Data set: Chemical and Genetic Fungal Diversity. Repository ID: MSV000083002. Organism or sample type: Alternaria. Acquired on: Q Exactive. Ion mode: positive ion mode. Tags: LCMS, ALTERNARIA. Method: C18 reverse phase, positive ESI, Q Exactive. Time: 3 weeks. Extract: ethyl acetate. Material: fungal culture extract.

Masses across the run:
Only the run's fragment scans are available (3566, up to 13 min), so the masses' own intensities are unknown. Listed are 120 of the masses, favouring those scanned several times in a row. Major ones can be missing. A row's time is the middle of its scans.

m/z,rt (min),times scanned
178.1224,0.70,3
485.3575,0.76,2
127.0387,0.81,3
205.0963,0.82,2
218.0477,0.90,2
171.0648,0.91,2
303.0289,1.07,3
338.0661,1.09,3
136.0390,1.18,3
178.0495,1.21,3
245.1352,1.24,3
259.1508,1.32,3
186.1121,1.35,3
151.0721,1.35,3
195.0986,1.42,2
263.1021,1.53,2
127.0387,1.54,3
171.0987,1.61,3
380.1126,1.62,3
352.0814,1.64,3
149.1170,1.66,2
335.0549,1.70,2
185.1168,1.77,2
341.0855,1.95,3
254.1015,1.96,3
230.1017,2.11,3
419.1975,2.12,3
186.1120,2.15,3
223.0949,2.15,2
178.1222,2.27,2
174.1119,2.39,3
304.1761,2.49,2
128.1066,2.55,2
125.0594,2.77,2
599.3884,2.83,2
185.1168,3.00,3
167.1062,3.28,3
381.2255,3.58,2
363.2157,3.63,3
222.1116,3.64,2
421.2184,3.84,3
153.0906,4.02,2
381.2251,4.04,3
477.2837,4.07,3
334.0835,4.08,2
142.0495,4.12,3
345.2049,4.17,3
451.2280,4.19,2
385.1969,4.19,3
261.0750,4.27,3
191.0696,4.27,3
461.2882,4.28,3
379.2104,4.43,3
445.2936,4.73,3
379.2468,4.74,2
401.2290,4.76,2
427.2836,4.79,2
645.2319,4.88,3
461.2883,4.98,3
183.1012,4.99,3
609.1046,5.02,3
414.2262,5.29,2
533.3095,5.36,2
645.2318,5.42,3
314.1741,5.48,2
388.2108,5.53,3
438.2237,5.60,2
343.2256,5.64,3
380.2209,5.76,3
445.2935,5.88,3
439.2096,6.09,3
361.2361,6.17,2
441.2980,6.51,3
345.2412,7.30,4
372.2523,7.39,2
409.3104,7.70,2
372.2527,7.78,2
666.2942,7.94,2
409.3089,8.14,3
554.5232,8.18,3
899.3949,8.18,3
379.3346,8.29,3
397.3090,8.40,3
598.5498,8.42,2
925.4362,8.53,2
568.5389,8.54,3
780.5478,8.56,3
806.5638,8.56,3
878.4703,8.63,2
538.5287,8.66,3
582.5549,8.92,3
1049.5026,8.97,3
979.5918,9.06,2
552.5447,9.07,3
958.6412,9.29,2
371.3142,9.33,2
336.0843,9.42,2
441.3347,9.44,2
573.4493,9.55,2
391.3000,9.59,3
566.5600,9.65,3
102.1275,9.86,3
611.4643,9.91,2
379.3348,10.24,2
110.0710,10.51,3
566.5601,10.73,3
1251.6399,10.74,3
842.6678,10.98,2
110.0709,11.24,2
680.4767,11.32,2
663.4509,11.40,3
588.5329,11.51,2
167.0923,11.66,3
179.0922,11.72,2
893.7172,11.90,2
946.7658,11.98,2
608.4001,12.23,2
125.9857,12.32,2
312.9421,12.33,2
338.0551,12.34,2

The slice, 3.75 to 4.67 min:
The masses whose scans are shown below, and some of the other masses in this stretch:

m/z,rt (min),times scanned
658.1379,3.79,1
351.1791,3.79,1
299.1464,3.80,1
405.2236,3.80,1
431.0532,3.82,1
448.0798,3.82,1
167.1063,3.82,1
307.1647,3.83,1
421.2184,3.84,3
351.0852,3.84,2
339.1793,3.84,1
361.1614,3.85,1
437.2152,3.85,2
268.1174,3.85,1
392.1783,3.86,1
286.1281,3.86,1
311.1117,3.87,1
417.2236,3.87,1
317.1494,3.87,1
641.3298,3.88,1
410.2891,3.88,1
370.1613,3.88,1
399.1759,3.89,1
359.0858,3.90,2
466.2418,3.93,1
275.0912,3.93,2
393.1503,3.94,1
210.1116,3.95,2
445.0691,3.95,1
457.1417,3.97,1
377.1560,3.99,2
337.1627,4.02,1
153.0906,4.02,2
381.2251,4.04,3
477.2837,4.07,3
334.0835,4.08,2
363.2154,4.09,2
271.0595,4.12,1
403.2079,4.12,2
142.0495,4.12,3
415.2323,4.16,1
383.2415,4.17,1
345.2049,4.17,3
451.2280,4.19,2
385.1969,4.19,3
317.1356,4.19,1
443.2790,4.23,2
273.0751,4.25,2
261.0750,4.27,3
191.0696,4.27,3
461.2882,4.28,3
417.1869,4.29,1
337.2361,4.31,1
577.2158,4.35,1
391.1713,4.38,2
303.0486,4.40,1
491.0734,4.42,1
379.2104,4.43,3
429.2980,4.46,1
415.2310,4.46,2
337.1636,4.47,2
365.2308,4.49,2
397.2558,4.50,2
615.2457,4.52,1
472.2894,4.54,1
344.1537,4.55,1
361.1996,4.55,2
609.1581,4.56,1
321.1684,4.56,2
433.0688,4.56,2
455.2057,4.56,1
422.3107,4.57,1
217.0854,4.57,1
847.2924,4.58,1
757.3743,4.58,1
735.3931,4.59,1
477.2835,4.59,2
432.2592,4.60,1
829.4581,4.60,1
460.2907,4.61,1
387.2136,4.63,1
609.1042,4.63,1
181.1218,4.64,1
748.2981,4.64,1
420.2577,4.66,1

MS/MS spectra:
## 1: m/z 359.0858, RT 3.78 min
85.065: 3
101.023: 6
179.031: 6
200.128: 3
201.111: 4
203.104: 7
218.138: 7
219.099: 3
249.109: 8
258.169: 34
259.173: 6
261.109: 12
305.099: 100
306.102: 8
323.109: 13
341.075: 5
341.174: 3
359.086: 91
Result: Mass differences fit HCl to 323.109, H3PO4 to 261.109. Low-mass fragments fit 101.023 C4H5O3+.

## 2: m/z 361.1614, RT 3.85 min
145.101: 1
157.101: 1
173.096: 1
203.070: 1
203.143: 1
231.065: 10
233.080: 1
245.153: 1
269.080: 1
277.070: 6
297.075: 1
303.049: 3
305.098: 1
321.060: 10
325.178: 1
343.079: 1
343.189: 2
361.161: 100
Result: Ion formula probably C18H26NaO6+. This scan alone may not settle the call.

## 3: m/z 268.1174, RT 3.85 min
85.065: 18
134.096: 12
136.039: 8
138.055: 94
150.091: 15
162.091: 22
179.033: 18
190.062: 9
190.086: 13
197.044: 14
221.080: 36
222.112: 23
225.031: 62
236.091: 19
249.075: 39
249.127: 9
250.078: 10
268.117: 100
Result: Ion formula probably C13H18NO5+.
Peak formulas, by exact mass: 268.117: precursor; 236.091: C12H14NO4+ (CH4O lost); 222.112: C12H16NO3+ (CH2O2 lost); 221.080: C12H13O4+ (CH5NO lost); 197.044: C9H9O5+ (C4H9N lost); 190.086: C11H12NO2+ (C2H6O3 lost); 179.033: C9H7O4+ (C4H11NO lost); 162.091: C10H12NO+; 150.091: C9H12NO+; 138.055: C7H8NO2+; 136.039: C7H6NO2+; 134.096: C9H12N+; 85.065: C5H9O+

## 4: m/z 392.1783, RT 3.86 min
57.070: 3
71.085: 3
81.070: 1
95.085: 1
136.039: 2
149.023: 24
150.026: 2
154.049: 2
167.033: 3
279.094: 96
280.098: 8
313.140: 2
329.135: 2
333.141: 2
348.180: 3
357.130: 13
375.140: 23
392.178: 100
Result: Ion C17H27N3NaO6+, likely [M+Na]+ of C17H27N3O6; structure open.
Peak formulas, by exact mass: 392.178: precursor; 279.094: C11H16N2NaO5+; 149.023: C8H5O3+

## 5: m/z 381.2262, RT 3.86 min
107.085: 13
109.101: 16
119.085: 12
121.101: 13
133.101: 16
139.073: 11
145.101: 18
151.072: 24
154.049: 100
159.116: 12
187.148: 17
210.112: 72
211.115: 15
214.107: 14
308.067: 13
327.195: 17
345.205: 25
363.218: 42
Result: Ion C21H33O6+, likely [M+H]+ of C21H32O6; structure open.

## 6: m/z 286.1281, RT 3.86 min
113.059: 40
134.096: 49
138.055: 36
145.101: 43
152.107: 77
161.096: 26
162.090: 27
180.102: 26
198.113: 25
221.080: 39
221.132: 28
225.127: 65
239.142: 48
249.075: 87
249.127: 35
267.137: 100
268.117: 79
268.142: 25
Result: Ion formula probably C13H20NO6+.
Peak formulas, by exact mass: 268.117: C13H18NO5+ (H2O lost); 221.080: C12H13O4+; 198.113: C10H16NO3+ (C3H4O3 lost); 180.102: C10H14NO2+; 162.090: C10H12NO+; 161.096: C11H13O+; 152.107: C9H14NO+; 145.101: C11H13+; 138.055: C7H8NO2+; 134.096: C9H12N+; 113.059: C6H9O2+

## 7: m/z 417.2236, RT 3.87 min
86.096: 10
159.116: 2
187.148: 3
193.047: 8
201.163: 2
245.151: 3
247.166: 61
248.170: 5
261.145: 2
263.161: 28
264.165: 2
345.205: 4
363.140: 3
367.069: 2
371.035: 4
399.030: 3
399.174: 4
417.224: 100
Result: Low-mass fragments fit 86.096 C5H12N+. Often a marker: 86.096 (leucine or isoleucine immonium); isomers are possible.

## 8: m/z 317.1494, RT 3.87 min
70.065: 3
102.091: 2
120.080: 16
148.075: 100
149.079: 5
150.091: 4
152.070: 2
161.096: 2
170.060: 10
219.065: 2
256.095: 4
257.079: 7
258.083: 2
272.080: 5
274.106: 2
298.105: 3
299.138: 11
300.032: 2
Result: Ion formula probably C17H21N2O4+.
Peak formulas, by exact mass: 299.138: C17H19N2O3+ (H2O lost); 170.060: C11H8NO+; 148.075: C9H10NO+; 120.080: C8H10N+

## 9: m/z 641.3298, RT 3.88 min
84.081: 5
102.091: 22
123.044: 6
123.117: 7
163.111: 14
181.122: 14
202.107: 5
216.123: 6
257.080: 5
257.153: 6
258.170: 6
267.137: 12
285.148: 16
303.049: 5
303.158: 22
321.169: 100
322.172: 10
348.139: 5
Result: Ion formula probably C36H49O10+.
Peak formulas, by exact mass: 321.169: C18H25O5+; 303.158: C18H23O4+; 303.049: C15H11O7+; 285.148: C18H21O3+; 267.137: C18H19O2+; 257.153: C17H21O2+; 257.080: C15H13O4+; 181.122: C11H17O2+; 163.111: C11H15O+; 123.117: C9H15+; 123.044: C7H7O2+

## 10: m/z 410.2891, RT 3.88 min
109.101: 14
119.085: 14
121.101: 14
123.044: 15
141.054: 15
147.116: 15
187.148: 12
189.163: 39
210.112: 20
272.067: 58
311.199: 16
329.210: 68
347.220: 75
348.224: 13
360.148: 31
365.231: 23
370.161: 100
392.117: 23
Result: Ion C23H40NO5+, likely [M+NH4]+ of C23H36O5; structure open.
Peak formulas, by exact mass: 365.231: C21H33O5+ (C2H7N lost); 347.220: C21H31O4+; 329.210: C21H29O3+; 311.199: C21H27O2+; 210.112: C11H16NO3+; 189.163: C14H21+; 187.148: C14H19+; 147.116: C11H15+; 141.054: C7H9O3+; 123.044: C7H7O2+; 119.085: C9H11+; 109.101: C8H13+

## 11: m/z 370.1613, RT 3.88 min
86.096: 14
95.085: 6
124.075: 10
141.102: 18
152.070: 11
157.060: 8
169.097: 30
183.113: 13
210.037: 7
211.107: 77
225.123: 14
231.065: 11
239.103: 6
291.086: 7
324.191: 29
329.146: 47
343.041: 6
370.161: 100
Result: Ion formula probably C19H25NNaO5+. This scan alone may not settle the call. Some main peaks are unassigned, so the spectrum may be mixed.

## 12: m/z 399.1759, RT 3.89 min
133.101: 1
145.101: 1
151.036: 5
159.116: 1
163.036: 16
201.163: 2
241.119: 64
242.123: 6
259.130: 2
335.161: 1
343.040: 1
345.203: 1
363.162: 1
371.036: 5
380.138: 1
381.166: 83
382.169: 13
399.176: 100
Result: Ranked ion formulas (unconfirmed): C21H28NaO6+ 0.58. The first would be C21H28O6 as [M+Na]+. Under C21H28NaO6+: assigned ions: 381.166 C21H26NaO5+, 241.119 C14H18NaO2+, 163.036 C7H8NaO3+, 151.036 C6H8NaO3+. Mass differences fit H2O to 381.166.

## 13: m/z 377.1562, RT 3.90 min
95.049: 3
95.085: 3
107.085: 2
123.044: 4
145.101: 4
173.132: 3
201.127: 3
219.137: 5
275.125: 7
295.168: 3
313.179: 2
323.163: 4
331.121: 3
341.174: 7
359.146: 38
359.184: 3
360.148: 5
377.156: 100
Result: Ion C18H26NaO7+, likely [M+Na]+ of C18H26O7; structure open. This scan alone may not settle the call.
Peak formulas, by exact mass: 377.156: precursor; 359.146: C18H24NaO6+ (H2O lost); 275.125: C14H20NaO4+; 219.137: C14H19O2+; 201.127: C14H17O+; 173.132: C13H17+; 145.101: C11H13+; 123.044: C7H7O2+; 107.085: C8H11+; 95.085: C7H11+; 95.049: C6H7O+

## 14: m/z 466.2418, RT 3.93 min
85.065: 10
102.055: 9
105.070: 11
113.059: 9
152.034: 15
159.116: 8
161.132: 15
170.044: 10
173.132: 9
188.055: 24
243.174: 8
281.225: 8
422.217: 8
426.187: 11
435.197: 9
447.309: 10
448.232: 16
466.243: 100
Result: The ion is C24H36NO8+.
Peak formulas, by exact mass: 466.243: precursor; 448.232: C24H34NO7+ (H2O lost); 422.217: C22H32NO7+ (C2H4O lost); 281.225: C21H29+; 243.174: C17H23O+; 188.055: C7H10NO5+; 173.132: C13H17+; 170.044: C7H8NO4+; 161.132: C12H17+; 159.116: C12H15+; 152.034: C7H6NO3+; 113.059: C6H9O2+; 105.070: C8H9+; 102.055: C4H8NO2+; 85.065: C5H9O+

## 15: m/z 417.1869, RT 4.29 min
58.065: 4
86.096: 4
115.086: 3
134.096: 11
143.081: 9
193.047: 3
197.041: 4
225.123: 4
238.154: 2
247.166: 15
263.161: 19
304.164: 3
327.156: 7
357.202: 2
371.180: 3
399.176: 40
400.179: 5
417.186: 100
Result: Ion C21H30NaO7+, likely [M+Na]+ of C21H30O7; structure open.
Peak formulas, by exact mass: 417.186: precursor; 399.176: C21H28NaO6+ (H2O lost); 327.156: C18H24NaO4+ (C3H6O3 lost); 263.161: C14H24NaO3+; 247.166: C14H24NaO2+; 197.041: C7H10NaO5+; 193.047: C8H10NaO4+

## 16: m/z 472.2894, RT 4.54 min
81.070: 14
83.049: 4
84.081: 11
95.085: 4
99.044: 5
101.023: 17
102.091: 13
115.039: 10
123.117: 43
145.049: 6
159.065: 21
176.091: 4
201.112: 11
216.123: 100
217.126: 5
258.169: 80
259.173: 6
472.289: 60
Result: Ion formula probably C24H42NO8+. This scan alone may not settle the call.
Peak formulas, by exact mass: 472.289: precursor; 258.169: C13H24NO4+; 216.123: C10H18NO4+; 201.112: C10H17O4+; 176.091: C7H14NO4+; 159.065: C7H11O4+; 145.049: C6H9O4+; 123.117: C9H15+; 115.039: C5H7O3+; 102.091: C5H12NO+; 101.023: C4H5O3+; 99.044: C5H7O2+; 84.081: C5H10N+; 81.070: C6H9+

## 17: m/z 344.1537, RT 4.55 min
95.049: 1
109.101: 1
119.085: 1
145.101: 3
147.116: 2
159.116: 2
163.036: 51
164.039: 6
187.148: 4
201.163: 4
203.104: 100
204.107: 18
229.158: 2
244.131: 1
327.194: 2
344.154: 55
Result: Ion formula probably C18H24NaO5+. The selected precursor is its M+1 isotope peak.

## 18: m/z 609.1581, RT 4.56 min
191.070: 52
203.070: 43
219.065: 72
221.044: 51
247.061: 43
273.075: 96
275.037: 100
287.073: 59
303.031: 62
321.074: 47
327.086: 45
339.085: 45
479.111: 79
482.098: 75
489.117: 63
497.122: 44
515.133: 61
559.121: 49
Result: Ion formula probably C31H29O13+.
Peak formulas, by exact mass: 559.121: C30H23O11+; 515.133: C29H23O9+ (C2H6O4 lost); 497.122: C29H21O8+; 489.117: C27H21O9+; 482.098: C28H18O8+•; 479.111: C29H19O7+; 339.085: C19H15O6+; 327.086: C18H15O6+; 321.074: C19H13O5+; 273.075: C15H13O5+; 221.044: C11H9O5+; 219.065: C12H11O4+; 203.070: C12H11O3+; 191.070: C11H11O3+

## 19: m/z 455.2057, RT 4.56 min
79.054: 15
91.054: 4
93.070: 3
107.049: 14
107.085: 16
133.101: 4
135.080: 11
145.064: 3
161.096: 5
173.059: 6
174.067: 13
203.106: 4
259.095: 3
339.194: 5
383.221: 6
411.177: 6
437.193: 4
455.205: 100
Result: Ion formula probably C26H31O7+.
Ranked candidates for C26H30O7 [M+H]+: 0.14 Bulgarialactone D, CCC(C)C=CC=CC=CC(=O)C=C(O)C1=C2CC3=C(COC(CO)C3)C(=O)C2(C)OC1=O; 0.04 CC(O)CC1=CC2=CC(=O)C3(C)OC(=O)C(C(=O)C=CC=CC=CC(C)C(C)O)C3C2=CO1 (in silico); 0.82 none of these
Peak formulas, by exact mass: 455.205: precursor; 383.221: C24H31O4+ (C2O3 lost); 339.194: C22H27O3+; 259.095: C15H15O4+; 203.106: C13H15O2+; 174.067: C11H10O2+•; 173.059: C11H9O2+; 161.096: C11H13O+; 145.064: C10H9O+; 135.080: C9H11O+; 133.101: C10H13+; 107.085: C8H11+; 107.049: C7H7O+; 93.070: C7H9+; 91.054: C7H7+; 79.054: C6H7+

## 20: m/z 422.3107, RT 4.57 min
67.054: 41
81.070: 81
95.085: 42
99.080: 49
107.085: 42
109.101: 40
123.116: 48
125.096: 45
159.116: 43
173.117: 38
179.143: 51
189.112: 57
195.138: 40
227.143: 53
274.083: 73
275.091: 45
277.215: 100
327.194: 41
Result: The ion is C21H44NO7+. Likely class: Fatty Acyls. This scan alone may not settle the call.
Peak formulas, by exact mass: 277.215: C18H29O2+; 227.143: C16H19O+; 195.138: C12H19O2+; 189.112: C9H17O4+; 179.143: C12H19O+; 173.117: C9H17O3+; 159.116: C12H15+; 125.096: C8H13O+; 123.116: C9H15+; 109.101: C8H13+; 107.085: C8H11+; 99.080: C6H11O+; 95.085: C7H11+; 81.070: C6H9+; 67.054: C5H7+

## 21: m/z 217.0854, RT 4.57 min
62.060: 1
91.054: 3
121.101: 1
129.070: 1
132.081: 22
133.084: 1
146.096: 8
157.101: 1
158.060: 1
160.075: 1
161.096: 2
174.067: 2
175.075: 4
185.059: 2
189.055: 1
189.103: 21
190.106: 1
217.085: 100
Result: The ion is C13H13O3+. This scan alone may not settle the call.

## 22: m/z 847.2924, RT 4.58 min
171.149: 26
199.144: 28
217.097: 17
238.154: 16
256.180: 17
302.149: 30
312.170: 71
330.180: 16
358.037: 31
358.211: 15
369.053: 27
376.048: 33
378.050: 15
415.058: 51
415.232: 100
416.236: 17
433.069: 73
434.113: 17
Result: Low-mass fragments fit 171.149 C9H19N2O+.

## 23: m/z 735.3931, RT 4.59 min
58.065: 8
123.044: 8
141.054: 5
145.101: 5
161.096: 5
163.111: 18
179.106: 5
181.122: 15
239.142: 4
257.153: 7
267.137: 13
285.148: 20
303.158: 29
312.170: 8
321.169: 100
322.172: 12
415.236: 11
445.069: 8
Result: Low-mass fragments fit 163.111 C11H15O+, 145.101 C11H13+, 123.044 C7H7O2+, 58.065 C3H8N+.

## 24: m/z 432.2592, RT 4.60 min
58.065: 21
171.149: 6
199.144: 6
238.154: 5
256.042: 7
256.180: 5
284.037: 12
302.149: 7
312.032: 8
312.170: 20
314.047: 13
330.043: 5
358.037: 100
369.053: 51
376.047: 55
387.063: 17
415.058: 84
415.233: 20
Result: The ion is C22H34N5O4+. This scan alone may not settle the call. Some main peaks are unassigned, so the spectrum may be mixed.

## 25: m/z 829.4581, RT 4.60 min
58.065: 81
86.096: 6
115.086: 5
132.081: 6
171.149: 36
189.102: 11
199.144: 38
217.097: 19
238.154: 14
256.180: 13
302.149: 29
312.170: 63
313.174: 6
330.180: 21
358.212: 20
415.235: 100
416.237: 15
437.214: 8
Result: Ion formula probably C44H61N8O8+.
Peak formulas, by exact mass: 415.235: C23H27N8+; 358.212: C20H28N3O3+; 330.180: C18H24N3O3+; 312.170: C18H22N3O2+; 302.149: C16H20N3O3+; 256.180: C16H22N3+; 238.154: C12H20N3O2+; 217.097: C12H13N2O2+; 199.144: C10H19N2O2+; 189.102: C11H13N2O+; 171.149: C9H19N2O+; 132.081: C9H10N+; 115.086: C5H11N2O+; 86.096: C5H12N+; 58.065: C3H8N+

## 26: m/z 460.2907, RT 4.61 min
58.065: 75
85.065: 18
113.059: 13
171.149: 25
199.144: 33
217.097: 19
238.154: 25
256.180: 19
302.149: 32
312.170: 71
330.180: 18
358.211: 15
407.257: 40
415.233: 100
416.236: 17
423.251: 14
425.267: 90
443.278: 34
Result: Mass differences fit C2H7N to 415.233. Low-mass fragments fit 171.149 C9H19N2O+, 113.059 C6H9O2+, 85.065 C5H9O+, 58.065 C3H8N+.

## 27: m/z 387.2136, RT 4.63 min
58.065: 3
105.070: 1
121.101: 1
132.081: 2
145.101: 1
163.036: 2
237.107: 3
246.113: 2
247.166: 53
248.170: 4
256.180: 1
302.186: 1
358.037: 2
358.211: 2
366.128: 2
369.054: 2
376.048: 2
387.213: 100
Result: Ion C21H32NaO5+, likely [M+Na]+ of C21H32O5; structure open. This scan alone may not settle the call.
Ranked candidates for C21H32O5 [M+Na]+: 0.17 Talarolutin B, CC1CC(=O)C2=C(O1)OC1(C)CCC3C(C)(C)C(O)CC(O)C3(C)C1C2; 0.04 Tricycloalternarene E, CC(CO)CCCC(C)C1=CCC2(C)OC3=C(CC12O)C(=O)C(O)CC3; 0.03 Tricycloalternarene 6b, CC(CCC(O)C(C)(C)O)C1=CCC2(C)OC3=C(CC12)C(=O)C(O)CC3; 0.03 Tricycloalternarene 6a, CC(CCC(O)C(C)(C)O)C1=CCC2(C)OC3=C(CC12)C(=O)CCC3O; 0.73 none of these
Peak formulas, by exact mass: 387.213: precursor; 247.166: C14H24NaO2+

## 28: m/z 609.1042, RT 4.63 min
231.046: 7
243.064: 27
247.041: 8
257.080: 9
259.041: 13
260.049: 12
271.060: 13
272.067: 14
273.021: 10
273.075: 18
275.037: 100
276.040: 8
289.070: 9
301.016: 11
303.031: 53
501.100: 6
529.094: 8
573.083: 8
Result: Ion formula probably C30H25O12S+. This scan alone may not settle the call.
Peak formulas, by exact mass: 573.083: C30H21O10S+ (2 H2O lost); 529.094: C29H21O8S+ (CH4O4 lost); 303.031: C15H11O5S+; 301.016: C15H9O5S+; 289.070: C15H13O6+; 275.037: C14H11O4S+; 273.075: C15H13O5+; 273.021: C14H9O4S+; 272.067: C15H12O5+•; 271.060: C15H11O5+; 260.049: C14H12O3S+•; 259.041: C14H11O3S+; 257.080: C15H13O4+; 247.041: C13H11O3S+; 243.064: C14H11O4+; 231.046: C13H11O2S+

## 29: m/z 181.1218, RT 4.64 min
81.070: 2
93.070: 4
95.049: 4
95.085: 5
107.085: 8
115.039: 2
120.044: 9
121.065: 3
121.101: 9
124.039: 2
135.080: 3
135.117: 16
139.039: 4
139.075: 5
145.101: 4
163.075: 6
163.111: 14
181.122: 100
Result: [M+H]+ of C11H16O2, probably Dihydroactinidiolide, CC1(C)CCCC2(C)OC(=O)C=C12. Likely class: Benzofurans.
Ranked candidates for C11H16O2 [M+H]+: 0.79 Dihydroactinidiolide, CC1(C)CCCC2(C)OC(=O)C=C12; 0.21 none of these
Peak formulas, by exact mass: 181.122: precursor; 163.111: C11H15O+ (H2O lost); 145.101: C11H13+ (2 H2O lost); 139.075: C8H11O2+ (C3H6 lost); 135.117: C10H15+ (CH2O2 lost); 135.080: C9H11O+ (C2H6O lost); 121.065: C8H9O+ (C3H8O lost); 107.085: C8H11+ (C3H6O2 lost); 95.085: C7H11+ (C4H6O2 lost); 95.049: C6H7O+ (C5H10O lost); 93.070: C7H9+ (C4H8O2 lost); 81.070: C6H9+

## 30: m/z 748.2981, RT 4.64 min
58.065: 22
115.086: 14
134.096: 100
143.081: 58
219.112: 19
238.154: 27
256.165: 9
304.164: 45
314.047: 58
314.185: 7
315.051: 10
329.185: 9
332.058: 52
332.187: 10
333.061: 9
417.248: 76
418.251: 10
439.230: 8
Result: Low-mass fragments fit 143.081 C6H11N2O2+, 134.096 C9H12N+, 115.086 C5H11N2O+, 58.065 C3H8N+.

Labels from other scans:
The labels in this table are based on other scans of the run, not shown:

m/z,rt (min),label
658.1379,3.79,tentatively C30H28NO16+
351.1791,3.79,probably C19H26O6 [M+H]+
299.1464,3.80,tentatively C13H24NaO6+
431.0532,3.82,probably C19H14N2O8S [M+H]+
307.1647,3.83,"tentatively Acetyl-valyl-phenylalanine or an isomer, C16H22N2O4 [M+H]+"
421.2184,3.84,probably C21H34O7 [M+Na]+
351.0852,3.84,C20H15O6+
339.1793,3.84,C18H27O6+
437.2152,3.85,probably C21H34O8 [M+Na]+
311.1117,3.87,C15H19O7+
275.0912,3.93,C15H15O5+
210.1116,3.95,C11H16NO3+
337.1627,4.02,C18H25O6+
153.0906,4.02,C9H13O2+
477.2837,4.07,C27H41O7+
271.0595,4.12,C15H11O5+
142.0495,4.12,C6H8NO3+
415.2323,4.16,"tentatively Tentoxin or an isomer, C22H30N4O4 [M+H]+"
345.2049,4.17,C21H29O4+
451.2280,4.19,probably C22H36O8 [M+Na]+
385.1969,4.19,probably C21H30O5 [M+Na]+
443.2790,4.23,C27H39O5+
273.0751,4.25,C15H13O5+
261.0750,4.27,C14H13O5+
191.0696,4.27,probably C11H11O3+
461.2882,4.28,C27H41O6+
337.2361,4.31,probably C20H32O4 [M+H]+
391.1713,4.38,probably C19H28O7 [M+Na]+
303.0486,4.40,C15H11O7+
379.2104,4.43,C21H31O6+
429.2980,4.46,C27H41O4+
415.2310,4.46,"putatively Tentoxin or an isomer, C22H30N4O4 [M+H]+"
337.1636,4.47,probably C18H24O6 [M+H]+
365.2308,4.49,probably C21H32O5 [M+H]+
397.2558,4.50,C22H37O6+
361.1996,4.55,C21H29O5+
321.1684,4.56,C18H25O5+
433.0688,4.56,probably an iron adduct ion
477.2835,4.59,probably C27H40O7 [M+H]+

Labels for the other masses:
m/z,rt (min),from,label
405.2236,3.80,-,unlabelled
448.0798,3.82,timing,probably [M+NH4]+ of the molecule that gives 431.0532 (C19H14N2O8S)
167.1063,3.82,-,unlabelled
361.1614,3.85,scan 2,tentatively C18H26NaO6+
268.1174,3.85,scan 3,tentatively C13H18NO5+
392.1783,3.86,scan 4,probably C17H27N3O6 [M+Na]+
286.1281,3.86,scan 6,tentatively C13H20NO6+
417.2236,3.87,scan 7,unlabelled
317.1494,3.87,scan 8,tentatively C17H21N2O4+
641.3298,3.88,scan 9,tentatively C36H49O10+
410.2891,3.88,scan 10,probably C23H36O5 [M+NH4]+
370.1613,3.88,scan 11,tentatively C19H25NNaO5+ (the spectrum may be mixed)
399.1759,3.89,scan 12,unlabelled
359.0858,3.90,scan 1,unlabelled
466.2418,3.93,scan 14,C24H36NO8+
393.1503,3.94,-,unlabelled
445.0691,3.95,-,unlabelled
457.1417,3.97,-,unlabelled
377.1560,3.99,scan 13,probably C18H26O7 [M+Na]+
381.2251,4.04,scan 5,probably C21H32O6 [M+H]+
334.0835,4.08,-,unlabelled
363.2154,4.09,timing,probably [M+H-H2O]+ of the molecule that gives 381.2251 (C21H32O6)
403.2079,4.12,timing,probably [M+Na]+ of the molecule that gives 381.2251 (C21H32O6)
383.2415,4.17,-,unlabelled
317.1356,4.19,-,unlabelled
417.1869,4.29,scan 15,probably C21H30O7 [M+Na]+
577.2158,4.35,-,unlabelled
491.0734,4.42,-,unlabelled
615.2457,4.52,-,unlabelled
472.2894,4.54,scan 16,tentatively C24H42NO8+
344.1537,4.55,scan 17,perhaps an isotope peak of C18H24NaO5+
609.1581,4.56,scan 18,tentatively C31H29O13+
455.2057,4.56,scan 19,tentatively C26H31O7+
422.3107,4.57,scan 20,probably C21H44NO7+
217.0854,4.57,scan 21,probably C13H13O3+
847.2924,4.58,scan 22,unlabelled
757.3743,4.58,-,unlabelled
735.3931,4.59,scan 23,unlabelled
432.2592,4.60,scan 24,probably C22H34N5O4+ (the spectrum may be mixed)
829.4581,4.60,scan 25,tentatively C44H61N8O8+
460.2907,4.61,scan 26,unlabelled
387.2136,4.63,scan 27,probably C21H32O5 [M+Na]+
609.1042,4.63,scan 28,tentatively C30H25O12S+
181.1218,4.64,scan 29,"likely Dihydroactinidiolide, C11H16O2 [M+H]+"
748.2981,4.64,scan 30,unlabelled
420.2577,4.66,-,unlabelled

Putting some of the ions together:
- At 3.82 min, 2 masses probably come from one molecule, C19H14N2O8S: 431.0532 [M+H]+ and 448.0798 [M+NH4]+.
- At 4.04 min, 3 masses probably come from one molecule, C21H32O6: 381.2251 [M+H]+, 403.2079 [M+Na]+ and 363.2154 [M+H-H2O]+.